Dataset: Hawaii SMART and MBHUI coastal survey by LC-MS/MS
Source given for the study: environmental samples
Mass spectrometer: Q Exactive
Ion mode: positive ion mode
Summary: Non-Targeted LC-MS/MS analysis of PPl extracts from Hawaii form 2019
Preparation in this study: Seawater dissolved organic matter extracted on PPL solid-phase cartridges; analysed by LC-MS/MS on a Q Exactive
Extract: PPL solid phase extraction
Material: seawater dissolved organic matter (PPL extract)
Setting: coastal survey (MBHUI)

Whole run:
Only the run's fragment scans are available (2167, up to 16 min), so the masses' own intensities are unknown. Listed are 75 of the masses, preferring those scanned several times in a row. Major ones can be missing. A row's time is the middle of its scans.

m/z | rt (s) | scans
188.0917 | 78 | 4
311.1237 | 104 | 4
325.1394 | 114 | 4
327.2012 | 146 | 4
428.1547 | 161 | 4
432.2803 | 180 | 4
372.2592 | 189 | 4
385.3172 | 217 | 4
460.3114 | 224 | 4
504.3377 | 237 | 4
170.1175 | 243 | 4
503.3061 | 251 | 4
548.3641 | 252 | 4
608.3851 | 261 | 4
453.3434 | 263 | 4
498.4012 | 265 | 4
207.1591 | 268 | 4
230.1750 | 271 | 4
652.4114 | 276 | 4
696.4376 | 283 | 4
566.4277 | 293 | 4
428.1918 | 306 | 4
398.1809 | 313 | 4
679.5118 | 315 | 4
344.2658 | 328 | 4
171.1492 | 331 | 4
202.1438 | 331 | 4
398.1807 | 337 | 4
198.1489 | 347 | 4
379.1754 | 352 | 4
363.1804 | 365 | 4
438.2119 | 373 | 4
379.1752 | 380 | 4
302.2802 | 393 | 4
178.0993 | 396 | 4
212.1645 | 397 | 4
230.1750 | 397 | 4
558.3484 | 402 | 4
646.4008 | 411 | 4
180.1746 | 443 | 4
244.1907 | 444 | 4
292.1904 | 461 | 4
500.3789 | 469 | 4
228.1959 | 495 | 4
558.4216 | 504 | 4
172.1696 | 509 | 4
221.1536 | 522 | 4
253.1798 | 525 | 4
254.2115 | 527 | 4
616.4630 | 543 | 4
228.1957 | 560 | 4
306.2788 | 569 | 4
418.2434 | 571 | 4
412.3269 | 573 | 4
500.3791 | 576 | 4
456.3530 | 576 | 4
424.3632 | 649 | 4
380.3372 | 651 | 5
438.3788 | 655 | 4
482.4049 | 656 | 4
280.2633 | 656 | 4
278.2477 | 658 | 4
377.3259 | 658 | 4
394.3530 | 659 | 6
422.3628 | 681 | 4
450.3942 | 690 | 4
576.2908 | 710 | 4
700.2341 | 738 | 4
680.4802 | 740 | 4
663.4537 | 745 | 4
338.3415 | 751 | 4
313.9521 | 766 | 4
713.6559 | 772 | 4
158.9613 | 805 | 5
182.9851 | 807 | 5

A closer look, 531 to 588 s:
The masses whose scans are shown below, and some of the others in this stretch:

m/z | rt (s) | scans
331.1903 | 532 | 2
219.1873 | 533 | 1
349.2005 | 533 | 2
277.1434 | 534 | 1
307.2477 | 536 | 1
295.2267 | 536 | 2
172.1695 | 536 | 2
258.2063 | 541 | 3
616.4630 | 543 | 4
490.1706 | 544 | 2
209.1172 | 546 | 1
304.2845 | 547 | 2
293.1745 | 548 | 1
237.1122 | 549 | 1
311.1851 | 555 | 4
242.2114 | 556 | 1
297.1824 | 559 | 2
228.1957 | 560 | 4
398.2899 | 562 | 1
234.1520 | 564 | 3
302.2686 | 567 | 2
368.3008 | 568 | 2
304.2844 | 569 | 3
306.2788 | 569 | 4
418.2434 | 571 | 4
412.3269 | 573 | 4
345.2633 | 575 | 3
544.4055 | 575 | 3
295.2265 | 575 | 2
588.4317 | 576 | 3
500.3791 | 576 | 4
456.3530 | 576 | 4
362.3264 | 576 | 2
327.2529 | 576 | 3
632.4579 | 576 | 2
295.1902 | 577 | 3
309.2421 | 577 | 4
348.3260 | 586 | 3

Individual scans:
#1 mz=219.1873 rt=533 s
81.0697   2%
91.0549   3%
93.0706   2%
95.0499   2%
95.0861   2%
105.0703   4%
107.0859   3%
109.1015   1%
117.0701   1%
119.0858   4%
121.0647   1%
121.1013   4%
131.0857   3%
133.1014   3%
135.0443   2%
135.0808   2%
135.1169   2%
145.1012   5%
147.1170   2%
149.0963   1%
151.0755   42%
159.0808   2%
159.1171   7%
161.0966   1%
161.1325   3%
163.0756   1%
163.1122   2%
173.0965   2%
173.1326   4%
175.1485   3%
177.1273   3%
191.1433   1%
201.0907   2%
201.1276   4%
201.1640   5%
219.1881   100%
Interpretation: Low-mass fragments fit 173.1326 C13H17+, 161.1325 C12H17+, 159.1171 C12H15+, 147.1170 C11H15+, 145.1012 C11H13+, 133.1014 C10H13+, 131.0857 C10H11+, 121.1013 C9H13+, 119.0858 C9H11+, 107.0859 C8H11+, 105.0703 C8H9+, 91.0549 C7H7+.

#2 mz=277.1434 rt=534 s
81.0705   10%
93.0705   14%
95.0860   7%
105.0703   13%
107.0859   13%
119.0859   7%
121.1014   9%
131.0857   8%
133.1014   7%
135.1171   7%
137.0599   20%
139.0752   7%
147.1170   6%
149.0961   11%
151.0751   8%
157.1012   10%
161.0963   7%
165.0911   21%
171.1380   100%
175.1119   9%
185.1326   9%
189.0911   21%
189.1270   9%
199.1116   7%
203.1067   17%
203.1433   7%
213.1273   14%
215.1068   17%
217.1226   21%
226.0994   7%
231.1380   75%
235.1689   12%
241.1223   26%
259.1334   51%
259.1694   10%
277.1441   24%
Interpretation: The ion is C16H21O4+.
Annotated peaks:
277.1441: C16H21O4+ precursor
259.1334: C16H19O3+
241.1223: C16H17O2+
231.1380: C15H19O2+
217.1226: C14H17O2+
215.1068: C14H15O2+
213.1273: C15H17O+
203.1433: C14H19O+
203.1067: C13H15O2+
199.1116: C14H15O+
189.1270: C13H17O+
189.0911: C12H13O2+
185.1326: C14H17+
175.1119: C12H15O+
165.0911: C10H13O2+
161.0963: C11H13O+
157.1012: C12H13+
151.0751: C9H11O2+
149.0961: C10H13O+
147.1170: C11H15+
139.0752: C8H11O2+
137.0599: C8H9O2+
135.1171: C10H15+
133.1014: C10H13+
131.0857: C10H11+
121.1014: C9H13+
119.0859: C9H11+
107.0859: C8H11+
105.0703: C8H9+
95.0860: C7H11+
93.0705: C7H9+
81.0705: C6H9+

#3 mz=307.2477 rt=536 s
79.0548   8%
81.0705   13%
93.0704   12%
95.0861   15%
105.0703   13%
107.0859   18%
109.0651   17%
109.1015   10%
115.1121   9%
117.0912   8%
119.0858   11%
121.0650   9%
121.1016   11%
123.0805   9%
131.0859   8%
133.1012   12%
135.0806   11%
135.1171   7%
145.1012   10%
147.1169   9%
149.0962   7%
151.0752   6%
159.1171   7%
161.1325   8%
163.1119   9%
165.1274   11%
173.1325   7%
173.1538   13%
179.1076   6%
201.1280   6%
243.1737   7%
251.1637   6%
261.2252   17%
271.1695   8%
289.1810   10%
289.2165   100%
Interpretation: Likely formula C16H34O5 ([M+H]+, ion C16H35O5+).
Annotated peaks:
173.1538: C10H21O2+
165.1274: C11H17O+
163.1119: C11H15O+
161.1325: C12H17+
159.1171: C12H15+
149.0962: C10H13O+
147.1169: C11H15+
145.1012: C11H13+
135.1171: C10H15+
135.0806: C9H11O+
133.1012: C10H13+
131.0859: C10H11+
123.0805: C8H11O+
121.1016: C9H13+
121.0650: C8H9O+
119.0858: C9H11+
117.0912: C6H13O2+
115.1121: C7H15O+
109.1015: C8H13+
109.0651: C7H9O+
107.0859: C8H11+
105.0703: C8H9+
95.0861: C7H11+
93.0704: C7H9+
81.0705: C6H9+
79.0548: C6H7+
Chance of each structure for C16H34O5 [M+H]+:
CCCCOCC(C)OCC(C)OCC(C)OCC(C)O: 23%
2-[2-[2-(2-butoxypropoxy)propoxy]propoxy]propan-1-ol, CCCCOC(C)COC(C)COC(C)COC(C)CO: 7%
something else: 70%

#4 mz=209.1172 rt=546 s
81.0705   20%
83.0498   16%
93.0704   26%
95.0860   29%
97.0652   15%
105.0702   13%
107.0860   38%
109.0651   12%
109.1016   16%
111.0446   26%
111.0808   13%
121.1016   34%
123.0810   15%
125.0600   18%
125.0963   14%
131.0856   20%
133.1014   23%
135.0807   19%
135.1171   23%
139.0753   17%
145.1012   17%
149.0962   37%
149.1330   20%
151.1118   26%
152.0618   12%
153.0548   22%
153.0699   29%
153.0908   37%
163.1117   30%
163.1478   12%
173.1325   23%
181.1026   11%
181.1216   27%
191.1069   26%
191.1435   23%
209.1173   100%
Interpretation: The ion is C12H17O3+.
Annotated peaks:
209.1173: C12H17O3+ precursor
191.1069: C12H15O2+
163.1117: C11H15O+
153.0908: C9H13O2+
153.0548: C8H9O3+
151.1118: C10H15O+
149.0962: C10H13O+
145.1012: C11H13+
139.0753: C8H11O2+
135.1171: C10H15+
135.0807: C9H11O+
133.1014: C10H13+
131.0856: C10H11+
125.0963: C8H13O+
125.0600: C7H9O2+
123.0810: C8H11O+
121.1016: C9H13+
111.0808: C7H11O+
111.0446: C6H7O2+
109.1016: C8H13+
109.0651: C7H9O+
107.0860: C8H11+
105.0702: C8H9+
97.0652: C6H9O+
95.0860: C7H11+
93.0704: C7H9+
83.0498: C5H7O+
81.0705: C6H9+

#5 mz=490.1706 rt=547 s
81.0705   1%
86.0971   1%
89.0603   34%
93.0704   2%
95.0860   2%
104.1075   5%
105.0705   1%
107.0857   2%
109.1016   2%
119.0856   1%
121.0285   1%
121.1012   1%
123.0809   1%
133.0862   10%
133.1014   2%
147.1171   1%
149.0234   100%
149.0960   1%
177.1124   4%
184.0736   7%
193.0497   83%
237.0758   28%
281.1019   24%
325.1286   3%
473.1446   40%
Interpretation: Likely formula C24H24O10 ([M+NH4]+, ion C24H28NO10+).
Annotated peaks:
473.1446: C24H25O10+
281.1019: C14H17O6+
237.0758: C12H13O5+
193.0497: C10H9O4+
149.0234: C8H5O3+
133.0862: C6H13O3+
89.0603: C4H9O2+

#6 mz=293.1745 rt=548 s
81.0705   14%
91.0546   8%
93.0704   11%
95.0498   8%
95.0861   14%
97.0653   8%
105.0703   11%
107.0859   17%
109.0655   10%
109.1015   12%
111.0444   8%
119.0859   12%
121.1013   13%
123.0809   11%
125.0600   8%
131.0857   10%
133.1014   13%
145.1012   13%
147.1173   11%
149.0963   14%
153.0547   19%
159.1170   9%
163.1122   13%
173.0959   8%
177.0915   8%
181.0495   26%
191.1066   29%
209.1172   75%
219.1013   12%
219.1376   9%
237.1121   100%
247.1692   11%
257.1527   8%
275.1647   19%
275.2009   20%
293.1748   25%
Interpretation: The ion is C17H25O4+.
Annotated peaks:
293.1748: C17H25O4+ precursor
275.1647: C17H23O3+
247.1692: C16H23O2+
237.1121: C13H17O4+
219.1013: C13H15O3+
209.1172: C12H17O3+
191.1066: C12H15O2+
181.0495: C9H9O4+
177.0915: C11H13O2+
173.0959: C12H13O+
163.1122: C11H15O+
159.1170: C12H15+
153.0547: C8H9O3+
149.0963: C10H13O+
147.1173: C11H15+
145.1012: C11H13+
133.1014: C10H13+
131.0857: C10H11+
125.0600: C7H9O2+
123.0809: C8H11O+
121.1013: C9H13+
119.0859: C9H11+
111.0444: C6H7O2+
109.1015: C8H13+
109.0655: C7H9O+
107.0859: C8H11+
105.0703: C8H9+
97.0653: C6H9O+
95.0861: C7H11+
95.0498: C6H7O+
93.0704: C7H9+
91.0546: C7H7+
81.0705: C6H9+

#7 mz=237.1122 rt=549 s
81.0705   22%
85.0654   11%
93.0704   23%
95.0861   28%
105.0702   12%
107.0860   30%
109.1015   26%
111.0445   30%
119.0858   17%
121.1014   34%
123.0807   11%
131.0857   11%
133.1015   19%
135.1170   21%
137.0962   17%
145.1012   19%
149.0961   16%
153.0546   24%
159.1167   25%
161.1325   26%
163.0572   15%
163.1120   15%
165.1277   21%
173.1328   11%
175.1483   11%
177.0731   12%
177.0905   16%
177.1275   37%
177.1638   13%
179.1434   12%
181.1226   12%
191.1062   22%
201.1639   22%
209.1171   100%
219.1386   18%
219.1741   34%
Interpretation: The ion is C13H17O4+. May be an in-source fragment.
Annotated peaks:
209.1171: C12H17O3+
181.1226: C11H17O2+
165.1277: C11H17O+
163.1120: C11H15O+
159.1167: C12H15+
153.0546: C8H9O3+
149.0961: C10H13O+
145.1012: C11H13+
137.0962: C9H13O+
135.1170: C10H15+
133.1015: C10H13+
131.0857: C10H11+
123.0807: C8H11O+
121.1014: C9H13+
119.0858: C9H11+
111.0445: C6H7O2+
109.1015: C8H13+
107.0860: C8H11+
105.0702: C8H9+
95.0861: C7H11+
93.0704: C7H9+
85.0654: C5H9O+
81.0705: C6H9+

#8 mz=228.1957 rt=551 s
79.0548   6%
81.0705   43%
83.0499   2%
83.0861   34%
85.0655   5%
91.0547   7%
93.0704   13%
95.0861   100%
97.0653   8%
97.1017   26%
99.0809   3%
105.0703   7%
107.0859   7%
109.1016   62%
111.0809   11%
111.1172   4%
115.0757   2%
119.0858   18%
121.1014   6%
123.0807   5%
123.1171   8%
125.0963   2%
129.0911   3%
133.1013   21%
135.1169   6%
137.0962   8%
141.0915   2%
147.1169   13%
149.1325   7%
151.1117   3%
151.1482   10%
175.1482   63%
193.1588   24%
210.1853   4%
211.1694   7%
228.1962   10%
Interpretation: The ion is C13H26NO2+.
Annotated peaks:
228.1962: C13H26NO2+ precursor
211.1694: C13H23O2+
193.1588: C13H21O+
175.1482: C13H19+
151.1482: C11H19+
149.1325: C11H17+
147.1169: C11H15+
135.1169: C10H15+
133.1013: C10H13+
123.1171: C9H15+
123.0807: C8H11O+
121.1014: C9H13+
119.0858: C9H11+
111.1172: C8H15+
111.0809: C7H11O+
109.1016: C8H13+
107.0859: C8H11+
105.0703: C8H9+
97.1017: C7H13+
97.0653: C6H9O+
95.0861: C7H11+
93.0704: C7H9+
91.0547: C7H7+
85.0655: C5H9O+
83.0861: C6H11+
81.0705: C6H9+
79.0548: C6H7+

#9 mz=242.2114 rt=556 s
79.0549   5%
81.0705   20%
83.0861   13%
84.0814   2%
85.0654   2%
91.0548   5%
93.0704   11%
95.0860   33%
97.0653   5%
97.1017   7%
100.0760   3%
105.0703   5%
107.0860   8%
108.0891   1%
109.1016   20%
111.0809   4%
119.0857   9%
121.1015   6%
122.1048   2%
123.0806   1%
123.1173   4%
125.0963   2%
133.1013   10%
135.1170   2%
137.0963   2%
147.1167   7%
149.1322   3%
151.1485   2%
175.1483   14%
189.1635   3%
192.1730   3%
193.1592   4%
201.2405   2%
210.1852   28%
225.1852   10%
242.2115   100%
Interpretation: The ion is C14H28NO2+.
Annotated peaks:
242.2115: C14H28NO2+ precursor
225.1852: C14H25O2+
210.1852: C13H24NO+
193.1592: C13H21O+
189.1635: C14H21+
175.1483: C13H19+
151.1485: C11H19+
149.1322: C11H17+
147.1167: C11H15+
133.1013: C10H13+
125.0963: C8H13O+
123.1173: C9H15+
123.0806: C8H11O+
121.1015: C9H13+
119.0857: C9H11+
111.0809: C7H11O+
109.1016: C8H13+
107.0860: C8H11+
105.0703: C8H9+
100.0760: C5H10NO+
97.1017: C7H13+
97.0653: C6H9O+
95.0860: C7H11+
93.0704: C7H9+
91.0548: C7H7+
85.0654: C5H9O+
84.0814: C5H10N+
83.0861: C6H11+
81.0705: C6H9+
79.0549: C6H7+

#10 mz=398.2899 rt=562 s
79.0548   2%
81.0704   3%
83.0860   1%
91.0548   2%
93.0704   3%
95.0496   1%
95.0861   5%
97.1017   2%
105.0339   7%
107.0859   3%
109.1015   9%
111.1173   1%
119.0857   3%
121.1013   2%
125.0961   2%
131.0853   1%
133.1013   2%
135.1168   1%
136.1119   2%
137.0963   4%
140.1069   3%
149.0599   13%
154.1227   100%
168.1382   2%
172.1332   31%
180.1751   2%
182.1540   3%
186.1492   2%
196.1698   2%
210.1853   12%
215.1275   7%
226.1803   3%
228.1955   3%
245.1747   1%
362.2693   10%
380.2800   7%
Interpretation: Likely formula C22H39NO5 ([M+H]+, ion C22H40NO5+).
Annotated peaks:
380.2800: C22H38NO4+
362.2693: C22H36NO3+
215.1275: C11H19O4+
210.1853: C13H24NO+
172.1332: C9H18NO2+
154.1227: C9H16NO+
149.0599: C9H9O2+
109.1015: C8H13+
105.0339: C7H5O+
95.0861: C7H11+

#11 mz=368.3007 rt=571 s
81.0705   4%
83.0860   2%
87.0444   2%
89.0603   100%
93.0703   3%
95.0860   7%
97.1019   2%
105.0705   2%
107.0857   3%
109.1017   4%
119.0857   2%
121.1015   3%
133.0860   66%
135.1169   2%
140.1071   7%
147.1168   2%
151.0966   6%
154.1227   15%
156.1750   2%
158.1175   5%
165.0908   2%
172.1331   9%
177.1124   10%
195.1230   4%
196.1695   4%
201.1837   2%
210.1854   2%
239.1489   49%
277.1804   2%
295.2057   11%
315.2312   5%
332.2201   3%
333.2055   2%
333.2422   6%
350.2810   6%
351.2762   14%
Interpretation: Likely formula C18H38O6 ([M+NH4]+, ion C18H42NO6+).
Annotated peaks:
351.2762: C18H39O6+
239.1489: C10H23O6+
196.1695: C12H22NO+
195.1230: C8H19O5+
177.1124: C8H17O4+
172.1331: C9H18NO2+
158.1175: C8H16NO2+
154.1227: C9H16NO+
151.0966: C6H15O4+
133.0860: C6H13O3+
109.1017: C8H13+
95.0860: C7H11+
89.0603: C4H9O2+
Chance of each structure for C18H38O6 [M+NH4]+:
3,6,9,12,15-Pentaoxatricosan-1-ol, CCCCCCCCOCCOCCOCCOCCOCCO: 43%
something else: 57%

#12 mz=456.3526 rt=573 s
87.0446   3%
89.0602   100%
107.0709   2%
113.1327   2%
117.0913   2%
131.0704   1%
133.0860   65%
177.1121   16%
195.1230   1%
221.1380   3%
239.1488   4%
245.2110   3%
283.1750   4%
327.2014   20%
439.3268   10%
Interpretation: Likely formula C22H46O8 ([M+NH4]+, ion C22H50NO8+).
Annotated peaks:
439.3268: C22H47O8+
327.2014: C14H31O8+
177.1121: C8H17O4+
133.0860: C6H13O3+
89.0602: C4H9O2+
Chance of each structure for C22H46O8 [M+NH4]+:
CCCCCCCCOCCOCCOCCOCCOCCOCCOCCO: 47%
CCCCC(CC)COCCOCCOCCOCCOCCOCCOCCO: 9%
something else: 44%

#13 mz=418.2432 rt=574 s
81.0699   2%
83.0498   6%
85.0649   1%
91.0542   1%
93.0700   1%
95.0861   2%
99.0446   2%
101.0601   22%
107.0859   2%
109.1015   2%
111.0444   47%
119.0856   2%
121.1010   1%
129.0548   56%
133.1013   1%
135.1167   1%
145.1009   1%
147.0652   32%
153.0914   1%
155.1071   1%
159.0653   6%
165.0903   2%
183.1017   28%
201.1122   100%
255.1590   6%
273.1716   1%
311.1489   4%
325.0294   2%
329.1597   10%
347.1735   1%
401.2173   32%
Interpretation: The ion is C20H36NO8+.
Annotated peaks:
401.2173: C20H33O8+
329.1597: C16H25O7+
255.1590: C14H23O4+
201.1122: C10H17O4+
183.1017: C10H15O3+
159.0653: C7H11O4+
147.0652: C6H11O4+
129.0548: C6H9O3+
111.0444: C6H7O2+
101.0601: C5H9O2+
83.0498: C5H7O+

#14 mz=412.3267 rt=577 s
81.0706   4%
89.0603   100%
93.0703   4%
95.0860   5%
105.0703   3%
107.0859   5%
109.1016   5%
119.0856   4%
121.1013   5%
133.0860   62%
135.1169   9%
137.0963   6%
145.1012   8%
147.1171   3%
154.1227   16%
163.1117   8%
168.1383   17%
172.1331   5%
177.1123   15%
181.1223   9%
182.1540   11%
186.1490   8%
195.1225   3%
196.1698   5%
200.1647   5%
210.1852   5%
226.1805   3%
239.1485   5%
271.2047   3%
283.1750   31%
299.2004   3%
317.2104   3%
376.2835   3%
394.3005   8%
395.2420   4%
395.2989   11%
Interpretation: Likely formula C20H42O7 ([M+NH4]+, ion C20H46NO7+).
Annotated peaks:
283.1750: C12H27O7+
210.1852: C13H24NO+
200.1647: C11H22NO2+
196.1698: C12H22NO+
186.1490: C10H20NO2+
182.1540: C11H20NO+
181.1223: C11H17O2+
177.1123: C8H17O4+
172.1331: C9H18NO2+
168.1383: C10H18NO+
163.1117: C11H15O+
154.1227: C9H16NO+
145.1012: C11H13+
137.0963: C9H13O+
135.1169: C10H15+
133.0860: C6H13O3+
121.1013: C9H13+
109.1016: C8H13+
107.0859: C8H11+
95.0860: C7H11+
93.0703: C7H9+
89.0603: C4H9O2+
81.0706: C6H9+
Chance of each structure for C20H42O7 [M+NH4]+:
CCCCCCCCOCCOCCOCCOCCOCCOCCO: 43%
CCCCC(CC)COCCOCCOCCOCCOCCOCCO: 3%
something else: 54%

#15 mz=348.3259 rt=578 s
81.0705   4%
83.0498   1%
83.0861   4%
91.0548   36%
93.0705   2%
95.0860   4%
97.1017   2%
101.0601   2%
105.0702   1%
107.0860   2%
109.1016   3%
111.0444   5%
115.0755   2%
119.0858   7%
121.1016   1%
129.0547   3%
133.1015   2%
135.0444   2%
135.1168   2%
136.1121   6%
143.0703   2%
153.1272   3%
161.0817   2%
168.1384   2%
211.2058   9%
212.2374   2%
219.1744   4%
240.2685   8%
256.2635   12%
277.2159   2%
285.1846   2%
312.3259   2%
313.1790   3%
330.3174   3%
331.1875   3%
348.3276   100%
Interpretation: The ion is C23H42NO+.
Annotated peaks:
348.3276: C23H42NO+ precursor
330.3174: C23H40N+
256.2635: C16H34NO+
240.2685: C16H34N+
219.1744: C15H23O+
212.2374: C14H30N+
211.2058: C14H27O+
168.1384: C10H18NO+
153.1272: C10H17O+
136.1121: C9H14N+
135.1168: C10H15+
133.1015: C10H13+
119.0858: C9H11+
109.1016: C8H13+
107.0860: C8H11+
97.1017: C7H13+
95.0860: C7H11+
93.0705: C7H9+
91.0548: C7H7+
83.0861: C6H11+
81.0705: C6H9+

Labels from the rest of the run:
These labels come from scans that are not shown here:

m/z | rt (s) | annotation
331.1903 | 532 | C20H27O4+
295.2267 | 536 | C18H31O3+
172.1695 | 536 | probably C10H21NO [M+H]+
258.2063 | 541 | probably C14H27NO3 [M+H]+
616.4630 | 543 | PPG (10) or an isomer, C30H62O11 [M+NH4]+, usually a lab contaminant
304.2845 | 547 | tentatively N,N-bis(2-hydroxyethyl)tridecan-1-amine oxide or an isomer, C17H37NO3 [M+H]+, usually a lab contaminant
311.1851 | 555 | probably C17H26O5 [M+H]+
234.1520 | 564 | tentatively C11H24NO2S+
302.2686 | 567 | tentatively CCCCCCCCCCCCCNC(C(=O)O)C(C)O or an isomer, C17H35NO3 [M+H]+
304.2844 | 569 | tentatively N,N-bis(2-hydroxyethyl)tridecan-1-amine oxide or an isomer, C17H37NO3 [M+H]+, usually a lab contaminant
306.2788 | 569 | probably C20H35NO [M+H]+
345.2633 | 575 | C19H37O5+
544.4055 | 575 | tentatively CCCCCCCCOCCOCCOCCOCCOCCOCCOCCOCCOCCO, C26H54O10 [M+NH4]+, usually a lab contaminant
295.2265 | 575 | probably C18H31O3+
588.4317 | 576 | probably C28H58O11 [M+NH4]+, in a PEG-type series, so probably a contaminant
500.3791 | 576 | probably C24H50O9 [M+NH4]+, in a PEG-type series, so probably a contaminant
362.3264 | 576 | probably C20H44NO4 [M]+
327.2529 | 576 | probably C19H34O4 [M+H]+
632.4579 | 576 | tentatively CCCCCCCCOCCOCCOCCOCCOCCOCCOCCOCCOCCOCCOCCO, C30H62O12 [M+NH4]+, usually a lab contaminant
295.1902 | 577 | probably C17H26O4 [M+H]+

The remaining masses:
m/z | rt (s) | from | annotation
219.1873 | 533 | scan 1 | no label
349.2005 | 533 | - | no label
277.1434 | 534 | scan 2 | C16H21O4+
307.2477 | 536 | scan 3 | probably C16H34O5 [M+H]+
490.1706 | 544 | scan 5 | probably C24H24O10 [M+NH4]+
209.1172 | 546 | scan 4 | C12H17O3+
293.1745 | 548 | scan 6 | C17H25O4+
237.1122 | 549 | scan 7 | probably C13H17O4+
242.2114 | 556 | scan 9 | C14H28NO2+
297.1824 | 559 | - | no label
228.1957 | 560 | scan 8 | C13H26NO2+
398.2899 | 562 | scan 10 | probably C22H39NO5 [M+H]+
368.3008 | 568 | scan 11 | probably C18H38O6 [M+NH4]+, in a PEG-type series, so probably a contaminant
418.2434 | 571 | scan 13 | C20H36NO8+
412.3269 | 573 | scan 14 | probably C20H42O7 [M+NH4]+, in a PEG-type series, so probably a contaminant
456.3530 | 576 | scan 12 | probably C22H46O8 [M+NH4]+, in a PEG-type series, so probably a contaminant
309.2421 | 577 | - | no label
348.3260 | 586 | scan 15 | C23H42NO+